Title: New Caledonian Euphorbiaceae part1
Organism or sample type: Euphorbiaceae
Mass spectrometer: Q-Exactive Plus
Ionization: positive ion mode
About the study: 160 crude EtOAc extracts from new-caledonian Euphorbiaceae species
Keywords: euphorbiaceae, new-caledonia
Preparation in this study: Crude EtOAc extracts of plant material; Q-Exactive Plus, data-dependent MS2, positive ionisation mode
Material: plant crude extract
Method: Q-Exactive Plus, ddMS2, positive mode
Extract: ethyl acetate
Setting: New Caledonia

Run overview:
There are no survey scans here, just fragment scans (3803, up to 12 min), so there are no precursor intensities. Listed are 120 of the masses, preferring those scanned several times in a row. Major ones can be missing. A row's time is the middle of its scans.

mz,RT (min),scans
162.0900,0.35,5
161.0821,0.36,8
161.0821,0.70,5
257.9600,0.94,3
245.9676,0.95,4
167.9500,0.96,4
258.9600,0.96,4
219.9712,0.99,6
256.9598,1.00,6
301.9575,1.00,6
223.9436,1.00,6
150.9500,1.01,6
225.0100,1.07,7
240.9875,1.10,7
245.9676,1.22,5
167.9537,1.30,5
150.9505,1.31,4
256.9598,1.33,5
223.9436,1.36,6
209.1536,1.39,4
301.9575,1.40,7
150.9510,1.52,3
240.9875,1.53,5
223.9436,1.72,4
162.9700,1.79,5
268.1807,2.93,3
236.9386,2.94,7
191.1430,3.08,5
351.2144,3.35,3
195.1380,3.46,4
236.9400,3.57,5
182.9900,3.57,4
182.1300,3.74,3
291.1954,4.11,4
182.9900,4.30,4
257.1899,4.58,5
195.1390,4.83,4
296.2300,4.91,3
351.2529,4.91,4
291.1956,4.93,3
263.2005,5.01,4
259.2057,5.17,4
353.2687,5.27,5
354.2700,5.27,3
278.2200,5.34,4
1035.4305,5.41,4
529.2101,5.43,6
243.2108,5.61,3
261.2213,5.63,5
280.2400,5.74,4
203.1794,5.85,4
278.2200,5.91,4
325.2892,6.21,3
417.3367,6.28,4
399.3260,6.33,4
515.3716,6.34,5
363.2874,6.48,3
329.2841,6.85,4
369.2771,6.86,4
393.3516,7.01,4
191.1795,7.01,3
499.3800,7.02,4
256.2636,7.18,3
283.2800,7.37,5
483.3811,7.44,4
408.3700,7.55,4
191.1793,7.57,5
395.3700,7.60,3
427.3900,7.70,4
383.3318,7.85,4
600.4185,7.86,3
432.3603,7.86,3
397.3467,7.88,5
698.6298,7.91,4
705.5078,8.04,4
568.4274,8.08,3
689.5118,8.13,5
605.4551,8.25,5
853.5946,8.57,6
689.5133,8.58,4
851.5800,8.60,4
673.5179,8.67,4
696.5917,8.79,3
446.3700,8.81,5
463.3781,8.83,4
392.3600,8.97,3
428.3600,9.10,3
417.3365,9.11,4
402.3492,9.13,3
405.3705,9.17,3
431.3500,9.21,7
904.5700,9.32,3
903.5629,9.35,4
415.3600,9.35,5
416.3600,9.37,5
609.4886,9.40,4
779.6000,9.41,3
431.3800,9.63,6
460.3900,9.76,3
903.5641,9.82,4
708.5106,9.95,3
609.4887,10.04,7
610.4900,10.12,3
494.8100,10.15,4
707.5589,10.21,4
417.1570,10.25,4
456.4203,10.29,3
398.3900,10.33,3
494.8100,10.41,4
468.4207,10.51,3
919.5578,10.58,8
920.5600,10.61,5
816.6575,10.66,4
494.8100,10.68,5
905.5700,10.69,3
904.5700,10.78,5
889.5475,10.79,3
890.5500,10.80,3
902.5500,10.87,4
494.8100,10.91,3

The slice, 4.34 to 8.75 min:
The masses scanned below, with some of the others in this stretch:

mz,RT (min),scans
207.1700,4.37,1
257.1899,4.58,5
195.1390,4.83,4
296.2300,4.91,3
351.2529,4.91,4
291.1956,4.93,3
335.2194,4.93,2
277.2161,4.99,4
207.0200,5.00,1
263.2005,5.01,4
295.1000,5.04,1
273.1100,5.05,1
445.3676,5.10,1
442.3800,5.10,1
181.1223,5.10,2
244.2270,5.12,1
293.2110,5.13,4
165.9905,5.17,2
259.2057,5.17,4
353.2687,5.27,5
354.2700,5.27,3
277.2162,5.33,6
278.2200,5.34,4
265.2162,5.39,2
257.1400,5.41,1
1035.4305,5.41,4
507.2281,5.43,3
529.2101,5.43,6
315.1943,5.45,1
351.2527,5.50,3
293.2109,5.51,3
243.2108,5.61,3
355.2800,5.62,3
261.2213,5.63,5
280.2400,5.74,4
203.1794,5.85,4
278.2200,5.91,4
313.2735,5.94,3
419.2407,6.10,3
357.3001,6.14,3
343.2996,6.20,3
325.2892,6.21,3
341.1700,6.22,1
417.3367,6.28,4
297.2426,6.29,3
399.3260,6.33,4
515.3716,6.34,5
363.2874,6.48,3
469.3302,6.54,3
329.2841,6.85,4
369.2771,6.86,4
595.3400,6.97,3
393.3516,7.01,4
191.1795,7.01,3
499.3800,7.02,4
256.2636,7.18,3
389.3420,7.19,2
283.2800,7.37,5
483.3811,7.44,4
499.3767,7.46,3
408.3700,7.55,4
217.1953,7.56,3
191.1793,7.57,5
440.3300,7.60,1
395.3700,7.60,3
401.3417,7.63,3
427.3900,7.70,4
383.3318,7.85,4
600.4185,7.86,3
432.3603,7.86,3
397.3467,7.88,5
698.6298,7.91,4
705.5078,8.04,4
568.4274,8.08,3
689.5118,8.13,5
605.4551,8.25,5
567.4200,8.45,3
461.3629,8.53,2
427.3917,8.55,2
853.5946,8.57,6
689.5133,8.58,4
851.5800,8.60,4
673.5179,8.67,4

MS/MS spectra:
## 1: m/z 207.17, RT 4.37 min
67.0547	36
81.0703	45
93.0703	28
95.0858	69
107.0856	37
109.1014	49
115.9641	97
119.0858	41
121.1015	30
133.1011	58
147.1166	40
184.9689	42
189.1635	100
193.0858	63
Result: No annotation.

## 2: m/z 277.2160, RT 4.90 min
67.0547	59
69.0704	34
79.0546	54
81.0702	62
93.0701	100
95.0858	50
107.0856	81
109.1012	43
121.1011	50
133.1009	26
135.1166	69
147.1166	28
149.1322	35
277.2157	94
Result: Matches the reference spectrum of FA 18:4: C18H28O2, ion [M+H]+. Compound class: fatty acid.
Annotated peaks: 67.0547: C5H7+; 69.0704: C5H9+; 79.0546: C6H7+; 81.0702: C6H9+; 93.0701: C7H9+; 95.0858: C7H11+; 107.0856: C8H11+; 109.1012: C8H13+; 149.1322: C11H17+; 277.2157: C18H29O2+ precursor

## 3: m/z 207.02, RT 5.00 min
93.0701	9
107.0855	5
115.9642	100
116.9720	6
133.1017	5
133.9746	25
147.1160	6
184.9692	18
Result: Likely inorganic or metal-containing ion. A better scan would help confirm this.

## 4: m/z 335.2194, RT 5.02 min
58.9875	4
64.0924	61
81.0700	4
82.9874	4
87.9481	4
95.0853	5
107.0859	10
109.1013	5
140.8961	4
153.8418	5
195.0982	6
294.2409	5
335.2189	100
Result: Fragments with one fitting formula: 109.1013 C8H13+, 107.0859 C8H11+, 95.0853 C7H11+, 81.0700 C6H9+.

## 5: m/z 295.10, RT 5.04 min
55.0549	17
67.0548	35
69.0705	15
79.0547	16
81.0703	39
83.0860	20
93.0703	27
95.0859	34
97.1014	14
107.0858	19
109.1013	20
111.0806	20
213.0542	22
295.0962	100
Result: Fragments with one fitting formula: 111.0806 C7H11O+, 109.1013 C8H13+, 107.0858 C8H11+, 97.1014 C7H13+, 95.0859 C7H11+, 93.0703 C7H9+, 83.0860 C6H11+, 81.0703 C6H9+, 79.0547 C6H7+, 69.0705 C5H9+, 67.0548 C5H7+, 55.0549 C4H7+.

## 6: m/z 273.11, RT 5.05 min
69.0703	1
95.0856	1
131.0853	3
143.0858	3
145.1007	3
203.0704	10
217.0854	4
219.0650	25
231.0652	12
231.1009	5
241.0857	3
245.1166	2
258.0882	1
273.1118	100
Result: Fragments with one fitting formula: 143.0858 C11H11+, 131.0853 C10H11+, 95.0856 C7H11+, 69.0703 C5H9+.

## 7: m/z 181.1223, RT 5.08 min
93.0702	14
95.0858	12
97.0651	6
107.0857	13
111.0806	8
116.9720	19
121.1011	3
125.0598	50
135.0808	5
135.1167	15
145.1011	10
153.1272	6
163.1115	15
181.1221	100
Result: Fragments with one fitting formula: 153.1272 C10H17O+, 135.0808 C9H11O+, 125.0598 C7H9O2+, 111.0806 C7H11O+, 107.0857 C8H11+, 97.0651 C6H9O+, 95.0858 C7H11+, 93.0702 C7H9+.

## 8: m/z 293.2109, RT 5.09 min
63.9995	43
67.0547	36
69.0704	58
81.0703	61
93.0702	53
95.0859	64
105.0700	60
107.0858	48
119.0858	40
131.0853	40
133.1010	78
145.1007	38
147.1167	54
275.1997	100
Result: C18H32O5, seen as [M+H-2H2O]+: FA 18:2;O3. The places of the oxygens and of any double bond are not determined. Class: fatty acid.
Annotated peaks: 67.0547: C5H7+; 69.0704: C5H9+; 81.0703: C6H9+; 93.0702: C7H9+; 95.0859: C7H11+; 105.0700: C8H9+; 107.0858: C8H11+; 119.0858: C9H11+; 131.0853: C10H11+; 145.1007: C11H13+

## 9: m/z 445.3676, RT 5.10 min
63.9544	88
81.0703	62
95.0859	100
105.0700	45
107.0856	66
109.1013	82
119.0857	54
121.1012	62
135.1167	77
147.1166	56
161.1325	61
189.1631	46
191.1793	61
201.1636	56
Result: Fragments with one fitting formula: 161.1325 C12H17+, 119.0857 C9H11+, 109.1013 C8H13+, 107.0856 C8H11+, 105.0700 C8H9+, 95.0859 C7H11+, 81.0703 C6H9+.

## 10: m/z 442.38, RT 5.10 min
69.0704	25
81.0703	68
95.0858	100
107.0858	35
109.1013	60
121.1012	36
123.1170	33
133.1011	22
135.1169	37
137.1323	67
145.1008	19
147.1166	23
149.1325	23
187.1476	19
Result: Fragments with one fitting formula: 149.1325 C11H17+, 145.1008 C11H13+, 137.1323 C10H17+, 123.1170 C9H15+, 109.1013 C8H13+, 107.0858 C8H11+, 95.0858 C7H11+, 81.0703 C6H9+, 69.0704 C5H9+.

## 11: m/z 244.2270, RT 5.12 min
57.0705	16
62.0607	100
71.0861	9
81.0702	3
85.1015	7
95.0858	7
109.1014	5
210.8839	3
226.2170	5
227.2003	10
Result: [M+H]+, C14H29NO2, CCCCCCCCCCCC(=O)NCCO, N-lauroylethanolamine [level 2] In shorthand, NAE 12:0. Chain isomers are possible. Belongs to Organic nitrogen compounds / Organonitrogen compounds.
Annotated peaks: 57.0705: C4H9+; 62.0607: C2H8NO+; 71.0861: C5H11+; 81.0702: C6H9+; 95.0858: C7H11+; 109.1014: C8H13+; 226.2170: C14H28NO+ (H2O lost); 227.2003: C14H27O2+ (NH3 lost)

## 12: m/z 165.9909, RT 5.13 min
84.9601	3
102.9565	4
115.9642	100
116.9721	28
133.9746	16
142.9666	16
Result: Likely inorganic or metal-containing ion.

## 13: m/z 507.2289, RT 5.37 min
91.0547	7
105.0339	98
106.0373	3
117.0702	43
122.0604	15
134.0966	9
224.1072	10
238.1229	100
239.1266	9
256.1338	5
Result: C32H30N2O4, seen as [M+H]+. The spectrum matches Asperphenamate, O=C(NC(COC(=O)C(Cc1ccccc1)NC(=O)c1ccccc1)Cc1ccccc1)c1ccccc1 (MSI level 2). No standard was run, so an isomer is possible. Class: Carboxylic acids and derivatives.
Annotated peaks: 105.0339: C7H5O+ benzoyl; 117.0702: C9H9+; 122.0604: C7H8NO+ (piece *NC(=O)c1ccccc1); 134.0966: C9H12N+; 224.1072: C15H14NO+ (piece *C(Cc1ccccc1)NC(=O)c1ccccc1); 238.1229: C16H16NO+ (piece *CC(Cc1ccccc1)NC(=O)c1ccccc1)

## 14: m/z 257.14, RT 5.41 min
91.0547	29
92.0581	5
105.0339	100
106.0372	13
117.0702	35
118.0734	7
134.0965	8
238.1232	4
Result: Fragments with one fitting formula: 134.0965 C9H12N+, 91.0547 C7H7+.

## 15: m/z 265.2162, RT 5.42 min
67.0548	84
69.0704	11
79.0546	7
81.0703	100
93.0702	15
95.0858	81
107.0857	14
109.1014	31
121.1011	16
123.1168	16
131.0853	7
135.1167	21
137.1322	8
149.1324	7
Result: FA 17:2;O, C17H30O3, [M+H-H2O]+ (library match). The places of the oxygens and of any double bond are not determined. Compound class: fatty acid.
Annotated peaks: 67.0548: C5H7+; 69.0704: C5H9+; 79.0546: C6H7+; 81.0703: C6H9+; 93.0702: C7H9+; 95.0858: C7H11+; 107.0857: C8H11+; 109.1014: C8H13+; 123.1168: C9H15+; 131.0853: C10H11+; 137.1322: C10H17+; 149.1324: C11H17+

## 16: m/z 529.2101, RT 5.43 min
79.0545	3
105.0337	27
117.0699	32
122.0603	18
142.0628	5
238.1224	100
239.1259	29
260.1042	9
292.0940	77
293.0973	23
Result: Appears at about the same time as scan 13, and the two masses fit one molecule, C32H30N2O4, as [M+H]+ there and [M+Na]+ here. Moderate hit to Asperphenamate, O=C(NC(COC(=O)C(Cc1ccccc1)NC(=O)c1ccccc1)Cc1ccccc1)c1ccccc1; C32H30N2O4 as [M+Na]+. The formula is firmer than the structure. Compound class: Carboxylic acids and derivatives.
Annotated peaks: 105.0337: C7H5O+; 117.0699: C9H9+; 122.0603: C7H8NO+; 238.1224: C16H16NO+; 260.1042: C16H15NNaO+; 292.0940: C16H15NNaO3+

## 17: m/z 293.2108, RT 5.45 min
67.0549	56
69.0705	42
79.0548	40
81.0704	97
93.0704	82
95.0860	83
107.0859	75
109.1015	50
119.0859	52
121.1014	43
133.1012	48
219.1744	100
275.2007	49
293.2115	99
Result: Formula only (level 4): ion C18H29O3+; adduct uncertain.
Annotated peaks: 67.0549: C5H7+; 69.0705: C5H9+; 79.0548: C6H7+; 81.0704: C6H9+; 93.0704: C7H9+; 95.0860: C7H11+; 107.0859: C8H11+; 109.1015: C8H13+; 119.0859: C9H11+; 219.1744: C15H23O+ (C3H6O2 lost); 275.2007: C18H27O2+ (H2O lost); 293.2115: C18H29O3+ precursor

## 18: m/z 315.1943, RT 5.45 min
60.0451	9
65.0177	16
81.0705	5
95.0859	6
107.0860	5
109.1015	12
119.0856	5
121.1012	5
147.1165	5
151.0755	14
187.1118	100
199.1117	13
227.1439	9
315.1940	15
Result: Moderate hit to 1,4a-dimethyl-9-oxo-7-propan-2-yl-3,4,10,10a-tetrahydro-2H-phenanthrene-1-carboxylic acid, CC(C)c1ccc2c(c1)C(=O)CC1C(C)(C(=O)O)CCCC21C; C20H26O3 as [M+H]+. The formula is firmer than the structure. Belongs to Prenol lipids.
Annotated peaks: 187.1118: C13H15O+; 199.1117: C14H15O+; 227.1439: C16H19O+ (C4H8O2 lost); 315.1940: C20H27O3+ precursor

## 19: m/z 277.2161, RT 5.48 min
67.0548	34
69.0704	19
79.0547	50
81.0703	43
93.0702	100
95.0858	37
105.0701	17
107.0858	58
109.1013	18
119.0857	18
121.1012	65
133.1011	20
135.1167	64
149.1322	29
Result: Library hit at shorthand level: FA 18:3;O | C18H30O3 | [M+H-H2O]+. The places of the oxygens and of any double bond are not determined. Class: fatty acid.
Annotated peaks: 67.0548: C5H7+; 69.0704: C5H9+; 79.0547: C6H7+; 81.0703: C6H9+; 93.0702: C7H9+; 95.0858: C7H11+; 105.0701: C8H9+; 107.0858: C8H11+; 109.1013: C8H13+; 119.0857: C9H11+; 149.1322: C11H17+

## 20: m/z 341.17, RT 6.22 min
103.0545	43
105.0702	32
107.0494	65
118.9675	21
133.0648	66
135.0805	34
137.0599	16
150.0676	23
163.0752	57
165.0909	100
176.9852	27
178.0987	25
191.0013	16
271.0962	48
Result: Fragments with one fitting formula: 135.0805 C9H11O+, 107.0494 C7H7O+, 105.0702 C8H9+, 103.0545 C8H7+.

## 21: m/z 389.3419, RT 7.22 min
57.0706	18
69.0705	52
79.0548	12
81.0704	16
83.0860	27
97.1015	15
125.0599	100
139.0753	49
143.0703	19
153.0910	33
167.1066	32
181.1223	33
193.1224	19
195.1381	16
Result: Fragments with one fitting formula: 143.0703 C7H11O3+, 125.0599 C7H9O2+, 97.1015 C7H13+, 83.0860 C6H11+, 81.0704 C6H9+, 79.0548 C6H7+, 69.0705 C5H9+.

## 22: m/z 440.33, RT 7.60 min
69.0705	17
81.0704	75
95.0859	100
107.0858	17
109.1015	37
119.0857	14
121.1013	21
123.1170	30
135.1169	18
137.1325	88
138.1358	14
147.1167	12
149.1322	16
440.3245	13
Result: Fragments with one fitting formula: 149.1322 C11H17+, 137.1325 C10H17+, 123.1170 C9H15+, 119.0857 C9H11+, 109.1015 C8H13+, 107.0858 C8H11+, 95.0859 C7H11+, 81.0704 C6H9+, 69.0705 C5H9+.

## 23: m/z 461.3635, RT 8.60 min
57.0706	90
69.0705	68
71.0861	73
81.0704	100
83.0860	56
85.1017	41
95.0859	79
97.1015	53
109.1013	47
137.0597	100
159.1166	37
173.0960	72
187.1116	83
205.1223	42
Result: Fragments with one fitting formula: 159.1166 C12H15+, 109.1013 C8H13+, 97.1015 C7H13+, 95.0859 C7H11+, 85.1017 C6H13+, 83.0860 C6H11+, 81.0704 C6H9+, 71.0861 C5H11+, 69.0705 C5H9+, 57.0706 C4H9+.

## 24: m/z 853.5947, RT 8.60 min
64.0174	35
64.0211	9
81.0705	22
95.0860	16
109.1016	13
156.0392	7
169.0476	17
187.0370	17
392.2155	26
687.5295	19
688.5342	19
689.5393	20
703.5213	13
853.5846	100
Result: Fragments with one fitting formula: 109.1016 C8H13+, 95.0860 C7H11+, 81.0705 C6H9+.

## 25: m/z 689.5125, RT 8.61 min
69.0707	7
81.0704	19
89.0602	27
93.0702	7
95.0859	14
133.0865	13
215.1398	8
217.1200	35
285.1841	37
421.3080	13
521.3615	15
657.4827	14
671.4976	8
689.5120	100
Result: Fragments with one fitting formula: 95.0859 C7H11+, 93.0702 C7H9+, 89.0602 C4H9O2+, 81.0704 C6H9+.

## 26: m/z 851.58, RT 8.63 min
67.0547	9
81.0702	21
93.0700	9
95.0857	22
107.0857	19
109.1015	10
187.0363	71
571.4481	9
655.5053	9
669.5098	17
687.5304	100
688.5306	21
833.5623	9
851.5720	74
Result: Fragments with one fitting formula: 109.1015 C8H13+, 107.0857 C8H11+, 95.0857 C7H11+, 93.0700 C7H9+, 81.0702 C6H9+, 67.0547 C5H7+.

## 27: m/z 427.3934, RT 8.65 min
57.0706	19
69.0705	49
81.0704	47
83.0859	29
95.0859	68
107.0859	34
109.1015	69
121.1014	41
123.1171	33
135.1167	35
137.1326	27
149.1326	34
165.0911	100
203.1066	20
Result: Fragments with one fitting formula: 149.1326 C11H17+, 137.1326 C10H17+, 123.1171 C9H15+, 109.1015 C8H13+, 107.0859 C8H11+, 95.0859 C7H11+, 83.0859 C6H11+, 81.0704 C6H9+, 69.0705 C5H9+.

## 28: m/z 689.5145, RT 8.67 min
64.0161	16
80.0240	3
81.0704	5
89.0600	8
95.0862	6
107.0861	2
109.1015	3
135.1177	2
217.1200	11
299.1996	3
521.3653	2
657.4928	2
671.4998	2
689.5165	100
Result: Fragments with one fitting formula: 109.1015 C8H13+, 107.0861 C8H11+, 95.0862 C7H11+, 89.0600 C4H9O2+, 81.0704 C6H9+, 80.0240 C3H2N3+.

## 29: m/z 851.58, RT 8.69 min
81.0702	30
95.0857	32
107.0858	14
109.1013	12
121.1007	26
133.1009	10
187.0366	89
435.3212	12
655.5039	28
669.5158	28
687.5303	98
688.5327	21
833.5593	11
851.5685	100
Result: Fragments with one fitting formula: 109.1013 C8H13+, 107.0858 C8H11+, 95.0857 C7H11+, 81.0702 C6H9+.

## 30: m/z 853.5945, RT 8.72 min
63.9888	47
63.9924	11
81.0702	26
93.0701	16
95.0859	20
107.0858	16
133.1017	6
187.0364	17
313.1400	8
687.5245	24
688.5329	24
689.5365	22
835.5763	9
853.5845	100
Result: Fragments with one fitting formula: 107.0858 C8H11+, 95.0859 C7H11+, 93.0701 C7H9+, 81.0702 C6H9+.

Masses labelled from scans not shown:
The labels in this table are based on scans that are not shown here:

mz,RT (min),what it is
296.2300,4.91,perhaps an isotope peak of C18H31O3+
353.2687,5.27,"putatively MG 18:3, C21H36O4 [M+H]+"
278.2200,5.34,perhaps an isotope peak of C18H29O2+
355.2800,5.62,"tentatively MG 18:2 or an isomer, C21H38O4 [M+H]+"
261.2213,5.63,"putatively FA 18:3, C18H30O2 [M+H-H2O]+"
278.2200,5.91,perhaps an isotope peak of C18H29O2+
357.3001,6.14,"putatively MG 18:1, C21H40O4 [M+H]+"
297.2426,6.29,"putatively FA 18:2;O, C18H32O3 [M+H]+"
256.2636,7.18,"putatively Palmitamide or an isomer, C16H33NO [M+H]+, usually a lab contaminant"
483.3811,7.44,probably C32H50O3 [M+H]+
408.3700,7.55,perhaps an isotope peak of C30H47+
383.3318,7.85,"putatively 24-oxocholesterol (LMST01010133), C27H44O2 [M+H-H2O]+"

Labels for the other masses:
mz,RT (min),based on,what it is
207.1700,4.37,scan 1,no label
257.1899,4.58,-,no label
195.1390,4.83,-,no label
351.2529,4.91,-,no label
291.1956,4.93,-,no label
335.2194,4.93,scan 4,no label
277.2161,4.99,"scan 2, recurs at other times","putatively FA 18:4, C18H28O2 [M+H]+ (perhaps background, or a peak's tail)"
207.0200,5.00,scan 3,probably an inorganic or metal-containing ion
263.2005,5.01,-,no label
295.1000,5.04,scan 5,no label
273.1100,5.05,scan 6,no label
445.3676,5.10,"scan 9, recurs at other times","no label (perhaps background, or a peak's tail)"
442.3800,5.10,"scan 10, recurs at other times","no label (perhaps background, or a peak's tail)"
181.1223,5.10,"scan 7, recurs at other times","no label (perhaps background, or a peak's tail)"
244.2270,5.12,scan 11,"putatively N-lauroylethanolamine or an isomer, C14H29NO2 [M+H]+"
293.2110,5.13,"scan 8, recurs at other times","putatively FA 18:2;O3, C18H32O5 [M+H-2H2O]+ (perhaps background, or a peak's tail)"
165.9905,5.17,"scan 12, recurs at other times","probably an inorganic or metal-containing ion (perhaps background, or a peak's tail)"
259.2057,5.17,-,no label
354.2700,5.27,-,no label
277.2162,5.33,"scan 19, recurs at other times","putatively FA 18:3;O, C18H30O3 [M+H-H2O]+ (perhaps background, or a peak's tail)"
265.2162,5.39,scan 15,"putatively FA 17:2;O, C17H30O3 [M+H-H2O]+"
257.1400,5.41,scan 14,no label
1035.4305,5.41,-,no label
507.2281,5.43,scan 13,"putatively Asperphenamate, C32H30N2O4 [M+H]+"
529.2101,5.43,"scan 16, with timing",probably [M+Na]+ of the molecule that gives 507.2281 (putatively Asperphenamate)
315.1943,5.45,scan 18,"tentatively 1,4a-dimethyl-9-oxo-7-propan-2-yl-3,4,10,10a-tetrahydro-2H-phenanthrene-1-carboxylic acid or an isomer, C20H26O3 [M+H]+"
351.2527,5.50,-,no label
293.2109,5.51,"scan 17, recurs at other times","C18H29O3+ (perhaps background, or a peak's tail)"
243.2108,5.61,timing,probably [M+H-2H2O]+ of the molecule that gives 261.2213 (putatively FA 18:3)
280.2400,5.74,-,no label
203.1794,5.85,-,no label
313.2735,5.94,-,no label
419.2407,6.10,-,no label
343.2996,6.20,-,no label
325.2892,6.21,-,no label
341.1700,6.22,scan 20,no label
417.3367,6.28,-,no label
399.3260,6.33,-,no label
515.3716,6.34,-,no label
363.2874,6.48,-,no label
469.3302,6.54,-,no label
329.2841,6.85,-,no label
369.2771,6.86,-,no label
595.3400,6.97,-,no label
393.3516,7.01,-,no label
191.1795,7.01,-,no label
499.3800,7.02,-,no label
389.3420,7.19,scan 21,no label
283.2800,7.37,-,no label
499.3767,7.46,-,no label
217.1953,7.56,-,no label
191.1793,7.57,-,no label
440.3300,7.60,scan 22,no label
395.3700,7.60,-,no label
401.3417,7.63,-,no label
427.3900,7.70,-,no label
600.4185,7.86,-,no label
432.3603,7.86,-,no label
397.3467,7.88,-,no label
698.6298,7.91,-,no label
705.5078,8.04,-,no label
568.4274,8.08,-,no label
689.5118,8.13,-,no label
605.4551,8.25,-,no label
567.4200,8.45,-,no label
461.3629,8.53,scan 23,no label
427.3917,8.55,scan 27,no label
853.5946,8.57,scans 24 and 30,no label
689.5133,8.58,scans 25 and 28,no label
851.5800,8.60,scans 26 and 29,no label
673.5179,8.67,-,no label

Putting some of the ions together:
- At 5.43 min, 2 masses probably come from one molecule, putatively Asperphenamate (C32H30N2O4): 507.2281 [M+H]+ and 529.2101 [M+Na]+.
- At 5.63 min, 2 masses probably come from one molecule, putatively FA 18:3 (C18H30O2): 261.2213 [M+H-H2O]+ and 243.2108 [M+H-2H2O]+.